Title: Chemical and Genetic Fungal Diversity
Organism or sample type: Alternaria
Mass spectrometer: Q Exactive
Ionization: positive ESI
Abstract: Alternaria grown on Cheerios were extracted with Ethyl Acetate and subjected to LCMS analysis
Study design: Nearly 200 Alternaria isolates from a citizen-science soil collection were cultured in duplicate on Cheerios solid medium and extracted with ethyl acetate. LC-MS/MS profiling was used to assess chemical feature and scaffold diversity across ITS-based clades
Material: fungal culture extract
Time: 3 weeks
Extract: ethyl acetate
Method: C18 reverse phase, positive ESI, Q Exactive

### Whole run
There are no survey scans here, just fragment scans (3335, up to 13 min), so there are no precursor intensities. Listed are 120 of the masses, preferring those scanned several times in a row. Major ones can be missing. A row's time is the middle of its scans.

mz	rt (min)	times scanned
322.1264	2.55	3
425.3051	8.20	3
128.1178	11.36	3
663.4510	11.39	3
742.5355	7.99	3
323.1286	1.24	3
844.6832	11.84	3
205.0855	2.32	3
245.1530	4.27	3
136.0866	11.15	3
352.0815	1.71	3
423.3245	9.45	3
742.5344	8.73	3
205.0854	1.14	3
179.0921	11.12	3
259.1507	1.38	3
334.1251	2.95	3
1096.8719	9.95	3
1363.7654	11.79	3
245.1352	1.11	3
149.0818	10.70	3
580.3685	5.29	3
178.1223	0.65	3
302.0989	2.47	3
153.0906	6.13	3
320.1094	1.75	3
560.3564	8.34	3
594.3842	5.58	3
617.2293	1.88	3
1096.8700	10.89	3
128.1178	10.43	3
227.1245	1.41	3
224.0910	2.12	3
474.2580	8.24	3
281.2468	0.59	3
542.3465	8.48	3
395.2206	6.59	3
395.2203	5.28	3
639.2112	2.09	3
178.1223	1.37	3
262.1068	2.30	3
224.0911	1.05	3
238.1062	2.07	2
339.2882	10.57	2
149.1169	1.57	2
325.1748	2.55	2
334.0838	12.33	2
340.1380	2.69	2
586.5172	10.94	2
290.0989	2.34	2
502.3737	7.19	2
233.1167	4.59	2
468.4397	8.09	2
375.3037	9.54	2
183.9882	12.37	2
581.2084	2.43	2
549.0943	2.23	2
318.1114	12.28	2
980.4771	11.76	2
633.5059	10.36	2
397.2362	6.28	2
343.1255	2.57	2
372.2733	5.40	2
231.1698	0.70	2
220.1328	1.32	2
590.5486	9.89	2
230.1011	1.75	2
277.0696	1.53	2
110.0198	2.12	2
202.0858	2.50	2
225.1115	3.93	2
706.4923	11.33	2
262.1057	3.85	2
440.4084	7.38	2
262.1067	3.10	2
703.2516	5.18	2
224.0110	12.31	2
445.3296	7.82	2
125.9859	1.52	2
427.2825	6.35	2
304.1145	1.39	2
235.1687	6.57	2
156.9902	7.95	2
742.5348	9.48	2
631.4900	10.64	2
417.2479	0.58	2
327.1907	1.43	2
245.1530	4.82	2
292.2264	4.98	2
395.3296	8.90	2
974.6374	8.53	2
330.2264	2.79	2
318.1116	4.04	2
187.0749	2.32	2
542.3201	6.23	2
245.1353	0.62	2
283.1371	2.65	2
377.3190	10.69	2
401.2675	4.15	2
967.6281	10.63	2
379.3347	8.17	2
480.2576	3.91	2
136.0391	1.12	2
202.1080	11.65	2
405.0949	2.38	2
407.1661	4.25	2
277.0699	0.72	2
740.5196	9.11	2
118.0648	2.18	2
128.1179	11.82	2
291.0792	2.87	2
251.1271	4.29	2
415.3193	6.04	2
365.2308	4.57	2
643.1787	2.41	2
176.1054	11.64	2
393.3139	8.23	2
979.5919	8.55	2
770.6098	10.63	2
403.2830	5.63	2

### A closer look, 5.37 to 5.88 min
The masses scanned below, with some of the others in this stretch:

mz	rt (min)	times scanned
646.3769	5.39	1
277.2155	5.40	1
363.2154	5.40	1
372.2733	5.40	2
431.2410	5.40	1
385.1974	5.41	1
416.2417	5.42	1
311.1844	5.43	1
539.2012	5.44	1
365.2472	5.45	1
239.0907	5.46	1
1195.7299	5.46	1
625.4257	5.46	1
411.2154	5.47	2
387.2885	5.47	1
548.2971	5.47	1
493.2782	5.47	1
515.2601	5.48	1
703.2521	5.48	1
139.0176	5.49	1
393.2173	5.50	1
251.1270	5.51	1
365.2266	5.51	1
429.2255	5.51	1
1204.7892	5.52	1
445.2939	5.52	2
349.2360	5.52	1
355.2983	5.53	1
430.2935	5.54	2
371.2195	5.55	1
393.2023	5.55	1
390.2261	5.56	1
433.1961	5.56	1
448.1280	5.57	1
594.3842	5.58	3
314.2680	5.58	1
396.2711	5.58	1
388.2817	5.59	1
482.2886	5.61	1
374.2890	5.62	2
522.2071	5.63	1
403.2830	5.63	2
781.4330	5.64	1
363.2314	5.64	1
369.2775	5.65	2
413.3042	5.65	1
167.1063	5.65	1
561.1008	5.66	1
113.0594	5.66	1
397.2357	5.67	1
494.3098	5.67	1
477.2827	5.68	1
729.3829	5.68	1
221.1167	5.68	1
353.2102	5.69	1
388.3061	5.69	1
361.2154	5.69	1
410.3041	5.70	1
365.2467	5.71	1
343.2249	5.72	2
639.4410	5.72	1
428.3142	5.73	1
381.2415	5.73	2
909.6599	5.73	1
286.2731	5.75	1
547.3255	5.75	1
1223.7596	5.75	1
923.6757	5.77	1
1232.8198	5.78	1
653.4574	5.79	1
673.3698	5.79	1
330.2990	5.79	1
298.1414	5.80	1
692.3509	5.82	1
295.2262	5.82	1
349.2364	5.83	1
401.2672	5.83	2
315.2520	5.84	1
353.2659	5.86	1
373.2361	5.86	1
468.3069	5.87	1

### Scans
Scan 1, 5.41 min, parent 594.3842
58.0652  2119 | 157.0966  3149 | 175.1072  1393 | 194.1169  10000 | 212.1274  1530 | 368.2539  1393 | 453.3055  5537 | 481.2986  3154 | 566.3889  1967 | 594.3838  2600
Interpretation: Likely formula C30H51N5O7 ([M+H]+, ion C30H52N5O7+). Class: Peptidomimetics.
Possible structures for C30H51N5O7 [M+H]+ (probability):
0.11 Destruxin B, CCC(C)C1N=C(O)C2CCCN2C(=O)C(CC(C)C)OC(=O)CCN=C(O)C(C)N(C)C(=O)C(C(C)C)N(C)C1=O
0.04 Bursaphelocide-B, CCC(C)C1N=C(O)C2CCCN2C(=O)C(C(C)CC)OC(=O)CCN=C(O)C(C)N(C)C(=O)C(C(C)C)N(C)C1=O
0.85 something else
Peaks:
58.0652: C3H8N+
157.0966: C7H13N2O2+
175.1072: C7H15N2O3+
194.1169: C11H16NO2+
212.1274: C11H18NO3+
368.2539: C19H34N3O4+
453.3055: C23H41N4O5+
566.3889: C29H52N5O6+
594.3838: precursor

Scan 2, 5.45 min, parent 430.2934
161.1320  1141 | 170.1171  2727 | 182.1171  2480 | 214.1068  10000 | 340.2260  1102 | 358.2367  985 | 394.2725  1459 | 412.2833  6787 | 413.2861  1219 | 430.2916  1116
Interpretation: [M+H]+ of C26H39NO4; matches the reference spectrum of CCC(C)c1c(O)c(C(=O)C2C3C(C)CC(C)CC3C=CC2C2(C)OC2C)c(O)n1C.
Peaks:
161.1320: C12H17+
170.1171: C9H16NO2+ from *c1c(O)c(C(C)CC)n(C)c1O
182.1171: C10H16NO2+
214.1068: C10H16NO4+
340.2260: C22H30NO2+
358.2367: C22H32NO3+ from *C1C=CC2CC(C)CC(C)C2C1C(=O)c1c(O)c(C(C)CC)n(C)c1O
394.2725: C26H36NO2+
412.2833: C26H38NO3+
430.2916: precursor

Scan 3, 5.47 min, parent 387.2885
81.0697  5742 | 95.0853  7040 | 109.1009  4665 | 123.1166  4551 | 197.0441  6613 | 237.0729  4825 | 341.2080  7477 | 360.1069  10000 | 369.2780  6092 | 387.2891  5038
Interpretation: The ion is C25H39O3+.
Peaks:
81.0697: C6H9+
95.0853: C7H11+
109.1009: C8H13+
123.1166: C9H15+
369.2780: C25H37O2+
387.2891: precursor

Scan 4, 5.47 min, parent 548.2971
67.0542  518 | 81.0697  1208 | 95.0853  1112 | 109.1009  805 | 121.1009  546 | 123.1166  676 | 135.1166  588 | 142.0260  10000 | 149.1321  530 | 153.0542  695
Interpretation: Tentatively AKML D, CC1CCCC=CCCCCCCCCC(O)C(O)C2OC2C(OP(=O)(O)OCCN)CC=CC(=O)O1 (C26H46NO9P, [M+H]+).
Possible structures for C26H46NO9P [M+H]+ (probability):
0.67 AKML D, CC1CCCC=CCCCCCCCCC(O)C(O)C2OC2C(OP(=O)(O)OCCN)CC=CC(=O)O1
0.33 something else
Peaks:
67.0542: C5H7+
81.0697: C6H9+
95.0853: C7H11+
109.1009: C8H13+
121.1009: C9H13+
123.1166: C9H15+
135.1166: C10H15+
142.0260: C2H9NO4P+
149.1321: C11H17+
153.0542: C8H9O3+

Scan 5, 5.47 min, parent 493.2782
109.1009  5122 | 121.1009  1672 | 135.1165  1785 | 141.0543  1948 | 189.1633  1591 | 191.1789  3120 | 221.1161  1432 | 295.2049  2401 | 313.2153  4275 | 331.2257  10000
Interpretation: Likely formula C27H40O8 ([M+H]+, ion C27H41O8+).
Peaks:
109.1009: C8H13+
121.1009: C9H13+
135.1165: C10H15+
141.0543: C7H9O3+
189.1633: C14H21+
191.1789: C14H23+
221.1161: C13H17O3+
295.2049: C21H27O+
313.2153: C21H29O2+
331.2257: C21H31O3+

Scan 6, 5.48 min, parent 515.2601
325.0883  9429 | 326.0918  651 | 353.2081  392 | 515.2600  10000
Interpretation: Appears at about the same time as scan 5, and the two masses fit one molecule, C27H40O8, as [M+H]+ there and [M+Na]+ here. So this ion is probably C27H40NaO8+.
Peaks:
325.0883: C13H18NaO8+
353.2081: C21H30NaO3+
515.2600: precursor

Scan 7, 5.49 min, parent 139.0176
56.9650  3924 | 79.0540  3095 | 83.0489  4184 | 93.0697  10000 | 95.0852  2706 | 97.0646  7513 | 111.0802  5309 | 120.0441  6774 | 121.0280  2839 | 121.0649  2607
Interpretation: Likely calcium adduct ion: CaC4H7N2O+. This scan alone may not settle the call.

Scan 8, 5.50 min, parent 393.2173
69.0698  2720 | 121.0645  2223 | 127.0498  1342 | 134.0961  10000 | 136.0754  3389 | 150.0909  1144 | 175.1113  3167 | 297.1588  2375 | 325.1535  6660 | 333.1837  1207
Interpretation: Likely Alternarizine A, CC(C)=CCOc1ccc(CC2NC(=O)C(Cc3ccccc3)N(C)C2=O)cc1 or a close isomer (C24H28N2O3, [M+H]+). Class: Carboxylic acids and derivatives.
Peaks:
69.0698: C5H9+
121.0645: C8H9O+
127.0498: C5H7N2O2+
134.0961: C9H12N+
136.0754: C8H10NO+
150.0909: C9H12NO+
175.1113: C12H15O+
297.1588: C18H21N2O2+
325.1535: C19H21N2O3+
333.1837: C23H25O2+

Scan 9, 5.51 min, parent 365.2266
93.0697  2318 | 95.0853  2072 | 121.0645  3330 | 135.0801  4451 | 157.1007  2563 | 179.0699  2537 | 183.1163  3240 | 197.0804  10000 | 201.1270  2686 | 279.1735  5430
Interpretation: Low-mass fragments fit 157.1007 C12H13+, 135.0801 C9H11O+, 121.0645 C8H9O+, 95.0853 C7H11+, 93.0697 C7H9+.

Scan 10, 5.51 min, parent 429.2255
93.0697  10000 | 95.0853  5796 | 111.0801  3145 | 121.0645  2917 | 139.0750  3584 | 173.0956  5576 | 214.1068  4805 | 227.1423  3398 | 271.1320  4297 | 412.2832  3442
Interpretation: Likely formula C25H32O6 ([M+H]+, ion C25H33O6+).
Peaks:
93.0697: C7H9+
95.0853: C7H11+
111.0801: C7H11O+
121.0645: C8H9O+
139.0750: C8H11O2+
173.0956: C12H13O+
227.1423: C16H19O+
271.1320: C17H19O3+

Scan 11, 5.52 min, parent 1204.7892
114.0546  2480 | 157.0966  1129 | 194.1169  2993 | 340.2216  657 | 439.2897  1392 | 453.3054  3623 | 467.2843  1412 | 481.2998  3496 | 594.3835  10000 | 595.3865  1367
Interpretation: Comes out with scan 1, and together they fit one molecule, C30H51N5O7, as [M+H]+ there and [2M+NH4]+ here. That would make the ion C60H106N11O14+.
Peaks:
114.0546: C5H8NO2+
157.0966: C7H13N2O2+
194.1169: C11H16NO2+
340.2216: C17H30N3O4+

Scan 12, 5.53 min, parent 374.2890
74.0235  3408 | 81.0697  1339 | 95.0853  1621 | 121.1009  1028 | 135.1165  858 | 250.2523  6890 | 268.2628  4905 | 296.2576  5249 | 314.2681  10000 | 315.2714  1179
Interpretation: Likely formula C20H39NO5 ([M+H]+, ion C20H40NO5+). Class: Carboxylic acids and derivatives.
Possible structures for C20H39NO5 [M+H]+ (probability):
0.12 CCCCCCCCCCCCCC(CC(O)C(N)C(=O)O)OC(C)=O (in silico)
0.88 something else
Peaks:
74.0235: C2H4NO2+
81.0697: C6H9+
95.0853: C7H11+
121.1009: C9H13+
135.1165: C10H15+
250.2523: C17H32N+
268.2628: C17H34NO+
296.2576: C18H34NO2+
314.2681: C18H36NO3+

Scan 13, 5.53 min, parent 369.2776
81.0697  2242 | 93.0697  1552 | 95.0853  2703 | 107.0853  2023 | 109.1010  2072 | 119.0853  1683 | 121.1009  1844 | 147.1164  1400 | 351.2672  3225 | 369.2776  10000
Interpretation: The ion is C25H37O2+.
Peaks:
81.0697: C6H9+
93.0697: C7H9+
95.0853: C7H11+
107.0853: C8H11+
109.1010: C8H13+
119.0853: C9H11+
121.1009: C9H13+
147.1164: C11H15+
351.2672: C25H35O+
369.2776: precursor

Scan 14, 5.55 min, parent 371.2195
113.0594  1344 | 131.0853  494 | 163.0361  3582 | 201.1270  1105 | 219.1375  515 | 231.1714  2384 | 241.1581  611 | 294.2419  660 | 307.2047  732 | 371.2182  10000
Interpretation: Best ion formula, uncertain: C21H32NaO4+.
Peaks:
113.0594: C6H9O2+
131.0853: C10H11+
163.0361: C7H8NaO3+
201.1270: C14H17O+
219.1375: C14H19O2+
231.1714: C14H24NaO+
241.1581: C17H21O+
371.2182: precursor

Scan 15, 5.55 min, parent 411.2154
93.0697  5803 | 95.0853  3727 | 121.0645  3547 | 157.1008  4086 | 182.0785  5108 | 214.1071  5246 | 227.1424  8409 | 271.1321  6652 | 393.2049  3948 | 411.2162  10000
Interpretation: The ion is C25H31O5+.
Peaks:
93.0697: C7H9+
95.0853: C7H11+
121.0645: C8H9O+
157.1008: C12H13+
227.1424: C16H19O+
271.1321: C17H19O3+
393.2049: C25H29O4+
411.2162: precursor

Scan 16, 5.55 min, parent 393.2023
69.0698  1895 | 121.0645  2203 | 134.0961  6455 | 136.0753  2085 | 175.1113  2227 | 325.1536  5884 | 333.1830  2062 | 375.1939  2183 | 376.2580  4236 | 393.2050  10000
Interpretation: Low-mass fragments fit 136.0753 C8H10NO+, 134.0961 C9H12N+, 121.0645 C8H9O+, 69.0698 C5H9+. Possible markers: 136.0753 (tyrosine immonium).

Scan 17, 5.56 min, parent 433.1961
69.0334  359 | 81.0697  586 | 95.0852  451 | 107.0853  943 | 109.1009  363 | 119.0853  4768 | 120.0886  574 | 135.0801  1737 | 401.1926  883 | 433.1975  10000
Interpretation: Low-mass fragments fit 135.0801 C9H11O+, 119.0853 C9H11+, 109.1009 C8H13+, 107.0853 C8H11+, 95.0852 C7H11+, 81.0697 C6H9+, 69.0334 C4H5O+. Candidate ion formulas, none certain: C22H29N2O7+ 0.33.

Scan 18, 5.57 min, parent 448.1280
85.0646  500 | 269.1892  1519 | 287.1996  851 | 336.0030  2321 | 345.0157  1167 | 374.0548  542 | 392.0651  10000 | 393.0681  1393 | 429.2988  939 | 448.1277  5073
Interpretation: Reads as metal adduct ion.

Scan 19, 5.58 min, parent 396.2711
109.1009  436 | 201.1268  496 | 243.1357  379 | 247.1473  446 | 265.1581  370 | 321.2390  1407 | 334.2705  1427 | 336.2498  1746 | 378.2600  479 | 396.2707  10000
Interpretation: Appears at about the same time as scan 12, and the two masses fit one molecule, C20H39NO5, as [M+H]+ there and [M+Na]+ here. So this ion is probably C20H39NNaO5+.
Peaks:
109.1009: C8H13+
201.1268: C14H17O+
321.2390: C18H34NaO3+
334.2705: C19H37NNaO2+
336.2498: C18H35NNaO3+
378.2600: C20H37NNaO4+
396.2707: precursor

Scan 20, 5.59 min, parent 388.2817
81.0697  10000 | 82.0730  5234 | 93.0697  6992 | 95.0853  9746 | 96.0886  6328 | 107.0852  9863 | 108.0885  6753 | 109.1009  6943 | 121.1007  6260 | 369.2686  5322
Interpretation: Low-mass fragments fit 121.1007 C9H13+, 109.1009 C8H13+, 107.0852 C8H11+, 95.0853 C7H11+, 93.0697 C7H9+, 81.0697 C6H9+.

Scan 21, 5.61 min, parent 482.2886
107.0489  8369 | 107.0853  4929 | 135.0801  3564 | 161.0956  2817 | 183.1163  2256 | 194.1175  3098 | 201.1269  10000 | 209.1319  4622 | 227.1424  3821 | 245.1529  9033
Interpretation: Best ion formula, uncertain: C29H40NO5+. This scan alone may not settle the call.
Peaks:
107.0489: C7H7O+
107.0853: C8H11+
135.0801: C9H11O+
161.0956: C11H13O+
183.1163: C14H15+
194.1175: C11H16NO2+
201.1269: C14H17O+
209.1319: C16H17+
227.1424: C16H19O+
245.1529: C16H21O2+

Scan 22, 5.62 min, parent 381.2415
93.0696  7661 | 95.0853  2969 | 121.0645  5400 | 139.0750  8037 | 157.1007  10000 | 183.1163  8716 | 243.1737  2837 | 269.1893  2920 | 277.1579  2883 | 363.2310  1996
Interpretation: The ion is C25H33O3+.
Peaks:
93.0696: C7H9+
95.0853: C7H11+
121.0645: C8H9O+
139.0750: C8H11O2+
157.1007: C12H13+
183.1163: C14H15+
243.1737: C17H23O+
269.1893: C19H25O+
277.1579: C20H21O+
363.2310: C25H31O2+

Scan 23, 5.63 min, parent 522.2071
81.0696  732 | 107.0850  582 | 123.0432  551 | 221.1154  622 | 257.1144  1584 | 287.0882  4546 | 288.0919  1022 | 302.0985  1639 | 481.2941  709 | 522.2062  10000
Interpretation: Low-mass fragments fit 107.0850 C8H11+, 81.0696 C6H9+.

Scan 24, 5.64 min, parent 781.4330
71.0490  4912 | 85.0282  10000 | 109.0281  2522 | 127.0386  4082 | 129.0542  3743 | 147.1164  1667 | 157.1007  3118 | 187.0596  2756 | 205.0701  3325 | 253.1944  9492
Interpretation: Likely formula C41H64O14 ([M+H]+, ion C41H65O14+). Class: Steroids and steroid derivatives.
Peaks:
71.0490: C4H7O+
85.0282: C4H5O2+
109.0281: C6H5O2+
127.0386: C6H7O3+
129.0542: C6H9O3+
147.1164: C11H15+
157.1007: C12H13+
187.0596: C8H11O5+
205.0701: C8H13O6+
253.1944: C19H25+

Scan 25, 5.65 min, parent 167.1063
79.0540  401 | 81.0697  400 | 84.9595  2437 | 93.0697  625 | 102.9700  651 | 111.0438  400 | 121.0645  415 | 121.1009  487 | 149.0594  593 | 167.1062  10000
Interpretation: Best ion formula, uncertain: C10H15O2+.

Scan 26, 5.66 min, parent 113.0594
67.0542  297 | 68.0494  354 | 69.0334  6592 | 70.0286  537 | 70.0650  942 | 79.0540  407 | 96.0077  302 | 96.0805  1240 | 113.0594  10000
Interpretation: Low-mass fragments fit 79.0540 C6H7+, 70.0286 C3H4NO+, 69.0334 C4H5O+, 68.0494 C4H6N+.

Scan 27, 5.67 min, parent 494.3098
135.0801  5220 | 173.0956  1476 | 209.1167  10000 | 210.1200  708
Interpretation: Likely CCCCOCCOCC(O)COc1ccc(C(C)(C)c2ccc(OCC(O)CO)cc2)cc1 (C27H40O7, [M+NH4]+). Class: Benzene and substituted derivatives.
Possible structures for C27H40O7 [M+NH4]+ (probability):
0.78 CCCCOCCOCC(O)COc1ccc(C(C)(C)c2ccc(OCC(O)CO)cc2)cc1
0.22 something else
Peaks:
135.0801: C9H11O+
173.0956: C12H13O+
209.1167: C12H17O3+ from *C(C)(C)c1ccc(OCC(O)CO)cc1

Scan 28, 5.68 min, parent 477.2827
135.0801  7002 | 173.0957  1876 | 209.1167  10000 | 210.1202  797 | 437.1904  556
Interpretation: Appears at about the same time as scan 27, and the two masses fit one molecule, C27H40O7, as [M+NH4]+ there and [M+H]+ here. Likely CCCCOCCOCC(O)COc1ccc(C(C)(C)c2ccc(OCC(O)CO)cc2)cc1 (C27H40O7, [M+H]+). Class: Benzene and substituted derivatives.
Possible structures for C27H40O7 [M+H]+ (probability):
0.74 CCCCOCCOCC(O)COc1ccc(C(C)(C)c2ccc(OCC(O)CO)cc2)cc1
0.26 something else
Peaks:
135.0801: C9H11O+
173.0957: C12H13O+
209.1167: C12H17O3+ from *C(C)(C)c1ccc(OCC(O)CO)cc1

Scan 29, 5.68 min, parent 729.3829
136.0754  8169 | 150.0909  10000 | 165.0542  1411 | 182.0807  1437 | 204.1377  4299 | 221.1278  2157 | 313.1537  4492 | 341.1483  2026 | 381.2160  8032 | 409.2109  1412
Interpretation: Low-mass fragments fit 150.0909 C9H12NO+, 136.0754 C8H10NO+. Possible markers: 136.0754 (tyrosine immonium).

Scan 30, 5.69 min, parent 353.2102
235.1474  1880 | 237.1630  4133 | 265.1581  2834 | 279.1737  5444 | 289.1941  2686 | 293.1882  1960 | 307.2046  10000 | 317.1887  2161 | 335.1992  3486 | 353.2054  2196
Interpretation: The ion is C23H29O3+.
Peaks:
235.1474: C18H19+
237.1630: C18H21+
265.1581: C19H21O+
279.1737: C20H23O+
289.1941: C22H25+
307.2046: C22H27O+
317.1887: C23H25O+
335.1992: C23H27O2+

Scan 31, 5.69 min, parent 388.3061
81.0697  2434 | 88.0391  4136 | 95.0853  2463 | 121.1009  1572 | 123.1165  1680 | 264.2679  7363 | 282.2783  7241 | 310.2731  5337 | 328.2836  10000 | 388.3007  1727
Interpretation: Likely formula C21H41NO5 ([M+H]+, ion C21H42NO5+).
Peaks:
81.0697: C6H9+
88.0391: C3H6NO2+
95.0853: C7H11+
121.1009: C9H13+
123.1165: C9H15+
264.2679: C18H34N+
282.2783: C18H36NO+
310.2731: C19H36NO2+
328.2836: C19H38NO3+
388.3007: precursor

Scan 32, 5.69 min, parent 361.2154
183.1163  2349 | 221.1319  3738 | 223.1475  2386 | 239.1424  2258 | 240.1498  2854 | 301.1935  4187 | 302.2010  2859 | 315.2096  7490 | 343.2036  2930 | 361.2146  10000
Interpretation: Best ion formula, uncertain: C25H29O2+.
Peaks:
183.1163: C14H15+
221.1319: C17H17+
223.1475: C17H19+
239.1424: C17H19O+
240.1498: C17H20O+•
301.1935: C23H25+
315.2096: C24H27+
343.2036: C25H27O+
361.2146: precursor

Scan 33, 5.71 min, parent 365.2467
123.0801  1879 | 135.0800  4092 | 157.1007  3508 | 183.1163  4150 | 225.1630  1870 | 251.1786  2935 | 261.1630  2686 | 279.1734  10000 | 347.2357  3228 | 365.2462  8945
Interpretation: Level 4: C25H33O2+.
Peaks:
123.0801: C8H11O+
135.0800: C9H11O+
157.1007: C12H13+
183.1163: C14H15+
225.1630: C17H21+
251.1786: C19H23+
261.1630: C20H21+
279.1734: C20H23O+
347.2357: C25H31O+
365.2462: precursor

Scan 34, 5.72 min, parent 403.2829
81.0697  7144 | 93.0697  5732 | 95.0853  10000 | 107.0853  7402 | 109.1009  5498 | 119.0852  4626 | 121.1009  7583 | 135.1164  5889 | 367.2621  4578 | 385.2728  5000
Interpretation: Tentatively terpestacin, CC1=CCC2(C)C(=O)C(O)=C(C(C)CO)C2CC=C(C)C(O)CCC(C)=CCC1 (C25H38O4, [M+H]+).
Possible structures for C25H38O4 [M+H]+ (probability):
0.51 terpestacin, CC1=CCC2(C)C(=O)C(O)=C(C(C)CO)C2CC=C(C)C(O)CCC(C)=CCC1
0.49 something else
Peaks:
81.0697: C6H9+
93.0697: C7H9+
95.0853: C7H11+
107.0853: C8H11+
109.1009: C8H13+
119.0852: C9H11+
121.1009: C9H13+
135.1164: C10H15+
367.2621: C25H35O2+
385.2728: C25H37O3+

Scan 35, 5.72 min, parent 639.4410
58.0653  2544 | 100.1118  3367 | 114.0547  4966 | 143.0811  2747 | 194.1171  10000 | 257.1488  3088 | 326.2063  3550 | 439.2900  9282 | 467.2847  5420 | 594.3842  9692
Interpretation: Likely formula C32H55N5O7 ([M+NH4]+, ion C32H59N6O7+).
Peaks:
58.0653: C3H8N+
100.1118: C6H14N+
114.0547: C5H8NO2+
143.0811: C6H11N2O2+
194.1171: C11H16NO2+
257.1488: C12H21N2O4+
326.2063: C16H28N3O4+
439.2900: C22H39N4O5+
467.2847: C23H39N4O6+
594.3842: C30H52N5O7+

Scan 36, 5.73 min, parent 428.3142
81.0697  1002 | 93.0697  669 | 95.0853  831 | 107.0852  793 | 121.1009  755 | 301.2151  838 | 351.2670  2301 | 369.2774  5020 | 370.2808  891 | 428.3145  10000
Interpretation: The ion is C27H42NO3+.
Peaks:
81.0697: C6H9+
93.0697: C7H9+
95.0853: C7H11+
107.0852: C8H11+
121.1009: C9H13+
301.2151: C20H29O2+
351.2670: C25H35O+
369.2774: C25H37O2+
428.3145: precursor

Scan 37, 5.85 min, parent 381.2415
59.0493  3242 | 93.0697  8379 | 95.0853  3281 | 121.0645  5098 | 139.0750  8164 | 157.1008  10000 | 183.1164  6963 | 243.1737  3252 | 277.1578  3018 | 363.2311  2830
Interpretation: The ion is C25H33O3+.
Peaks:
59.0493: C3H7O+
93.0697: C7H9+
95.0853: C7H11+
121.0645: C8H9O+
139.0750: C8H11O2+
157.1008: C12H13+
183.1164: C14H15+
243.1737: C17H23O+
277.1578: C20H21O+
363.2311: C25H31O2+

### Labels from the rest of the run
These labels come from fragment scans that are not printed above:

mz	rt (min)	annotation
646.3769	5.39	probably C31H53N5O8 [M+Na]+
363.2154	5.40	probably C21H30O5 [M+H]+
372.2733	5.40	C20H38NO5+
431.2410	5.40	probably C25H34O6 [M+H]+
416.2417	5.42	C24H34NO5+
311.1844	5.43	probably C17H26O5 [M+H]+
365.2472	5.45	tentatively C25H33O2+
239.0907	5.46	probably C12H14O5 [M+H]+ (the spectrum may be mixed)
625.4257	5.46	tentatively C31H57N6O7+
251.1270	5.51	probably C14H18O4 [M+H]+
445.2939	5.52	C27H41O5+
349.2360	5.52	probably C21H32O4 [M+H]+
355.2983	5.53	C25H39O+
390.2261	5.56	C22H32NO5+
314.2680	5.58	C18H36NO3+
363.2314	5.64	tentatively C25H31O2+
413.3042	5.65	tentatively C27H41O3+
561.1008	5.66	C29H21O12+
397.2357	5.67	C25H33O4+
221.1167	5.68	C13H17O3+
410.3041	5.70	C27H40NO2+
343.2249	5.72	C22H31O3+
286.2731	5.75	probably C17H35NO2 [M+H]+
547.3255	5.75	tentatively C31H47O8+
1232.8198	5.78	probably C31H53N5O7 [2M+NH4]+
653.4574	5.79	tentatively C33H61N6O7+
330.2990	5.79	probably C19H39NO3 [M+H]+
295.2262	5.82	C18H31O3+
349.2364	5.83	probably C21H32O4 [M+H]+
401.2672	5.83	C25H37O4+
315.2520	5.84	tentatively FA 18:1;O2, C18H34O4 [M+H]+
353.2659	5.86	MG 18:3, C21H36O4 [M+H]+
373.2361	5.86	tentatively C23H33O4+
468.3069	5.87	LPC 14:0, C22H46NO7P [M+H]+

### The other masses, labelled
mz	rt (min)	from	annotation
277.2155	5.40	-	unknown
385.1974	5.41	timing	probably [M+Na]+ of the molecule that gives 363.2154 (C21H30O5)
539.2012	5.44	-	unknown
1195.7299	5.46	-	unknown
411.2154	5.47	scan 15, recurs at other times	C25H31O5+ (perhaps background, or a peak's tail)
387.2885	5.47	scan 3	C25H39O3+
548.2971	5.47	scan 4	tentatively AKML D, C26H46NO9P [M+H]+
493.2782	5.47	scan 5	probably C27H40O8 [M+H]+
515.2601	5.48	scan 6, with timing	probably [M+Na]+ of the molecule that gives 493.2782 (C27H40O8)
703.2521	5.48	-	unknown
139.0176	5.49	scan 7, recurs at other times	probably a calcium adduct ion (perhaps background, or a peak's tail)
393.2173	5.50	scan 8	likely Alternarizine A or an isomer, C24H28N2O3 [M+H]+
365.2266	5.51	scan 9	unknown
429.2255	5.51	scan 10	probably C25H32O6 [M+H]+
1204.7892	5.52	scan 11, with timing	probably [2M+NH4]+ of the molecule that gives 594.3842 (C30H51N5O7)
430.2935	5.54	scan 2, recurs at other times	putatively CCC(C)c1c(O)c(C(=O)C2C3C(C)CC(C)CC3C=CC2C2(C)OC2C)c(O)n1C, C26H39NO4 [M+H]+ (perhaps background, or a peak's tail)
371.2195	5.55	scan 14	tentatively C21H32NaO4+
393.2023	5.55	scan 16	unknown
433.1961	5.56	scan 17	unknown
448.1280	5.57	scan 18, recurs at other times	probably a metal adduct ion (perhaps background, or a peak's tail)
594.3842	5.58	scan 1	probably C30H51N5O7 [M+H]+
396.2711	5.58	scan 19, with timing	probably [M+Na]+ of the molecule that gives 374.2890 (C20H39NO5)
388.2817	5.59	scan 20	unknown
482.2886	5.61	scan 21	tentatively C29H40NO5+
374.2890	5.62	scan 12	probably C20H39NO5 [M+H]+
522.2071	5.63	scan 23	unknown
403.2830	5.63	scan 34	tentatively terpestacin, C25H38O4 [M+H]+
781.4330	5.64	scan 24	probably C41H64O14 [M+H]+
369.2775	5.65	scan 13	C25H37O2+
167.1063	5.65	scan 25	tentatively C10H15O2+
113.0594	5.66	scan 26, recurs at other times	unknown (perhaps background, or a peak's tail)
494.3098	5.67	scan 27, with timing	probably [M+NH4]+ of the molecule that gives 477.2827 (C27H40O7), usually a lab contaminant
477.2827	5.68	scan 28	likely CCCCOCCOCC(O)COc1ccc(C(C)(C)c2ccc(OCC(O)CO)cc2)cc1, C27H40O7 [M+H]+, usually a lab contaminant
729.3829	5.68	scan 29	unknown
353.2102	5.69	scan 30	C23H29O3+
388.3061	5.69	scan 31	probably C21H41NO5 [M+H]+
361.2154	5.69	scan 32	tentatively C25H29O2+
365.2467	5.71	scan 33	C25H33O2+
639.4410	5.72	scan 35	probably C32H55N5O7 [M+NH4]+
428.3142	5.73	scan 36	C27H42NO3+
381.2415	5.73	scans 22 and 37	C25H33O3+
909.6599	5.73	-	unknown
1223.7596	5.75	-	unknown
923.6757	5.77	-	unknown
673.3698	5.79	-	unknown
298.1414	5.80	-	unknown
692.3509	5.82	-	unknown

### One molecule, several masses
- At 5.40 min, 2 masses probably come from one molecule, C21H30O5: 363.2154 [M+H]+ and 385.1974 [M+Na]+.
- At 5.47 min, 2 masses probably come from one molecule, C27H40O8: 493.2782 [M+H]+ and 515.2601 [M+Na]+.
- At 5.58 min, 2 masses probably come from one molecule, C30H51N5O7: 594.3842 [M+H]+ and 1204.7892 [2M+NH4]+.
- At 5.62 min, 2 masses probably come from one molecule, C20H39NO5: 374.2890 [M+H]+ and 396.2711 [M+Na]+.
- At 5.68 min, 2 masses probably come from one molecule, likely CCCCOCCOCC(O)COc1ccc(C(C)(C)c2ccc(OCC(O)CO)cc2)cc1 (C27H40O7), usually a lab contaminant: 477.2827 [M+H]+ and 494.3098 [M+NH4]+.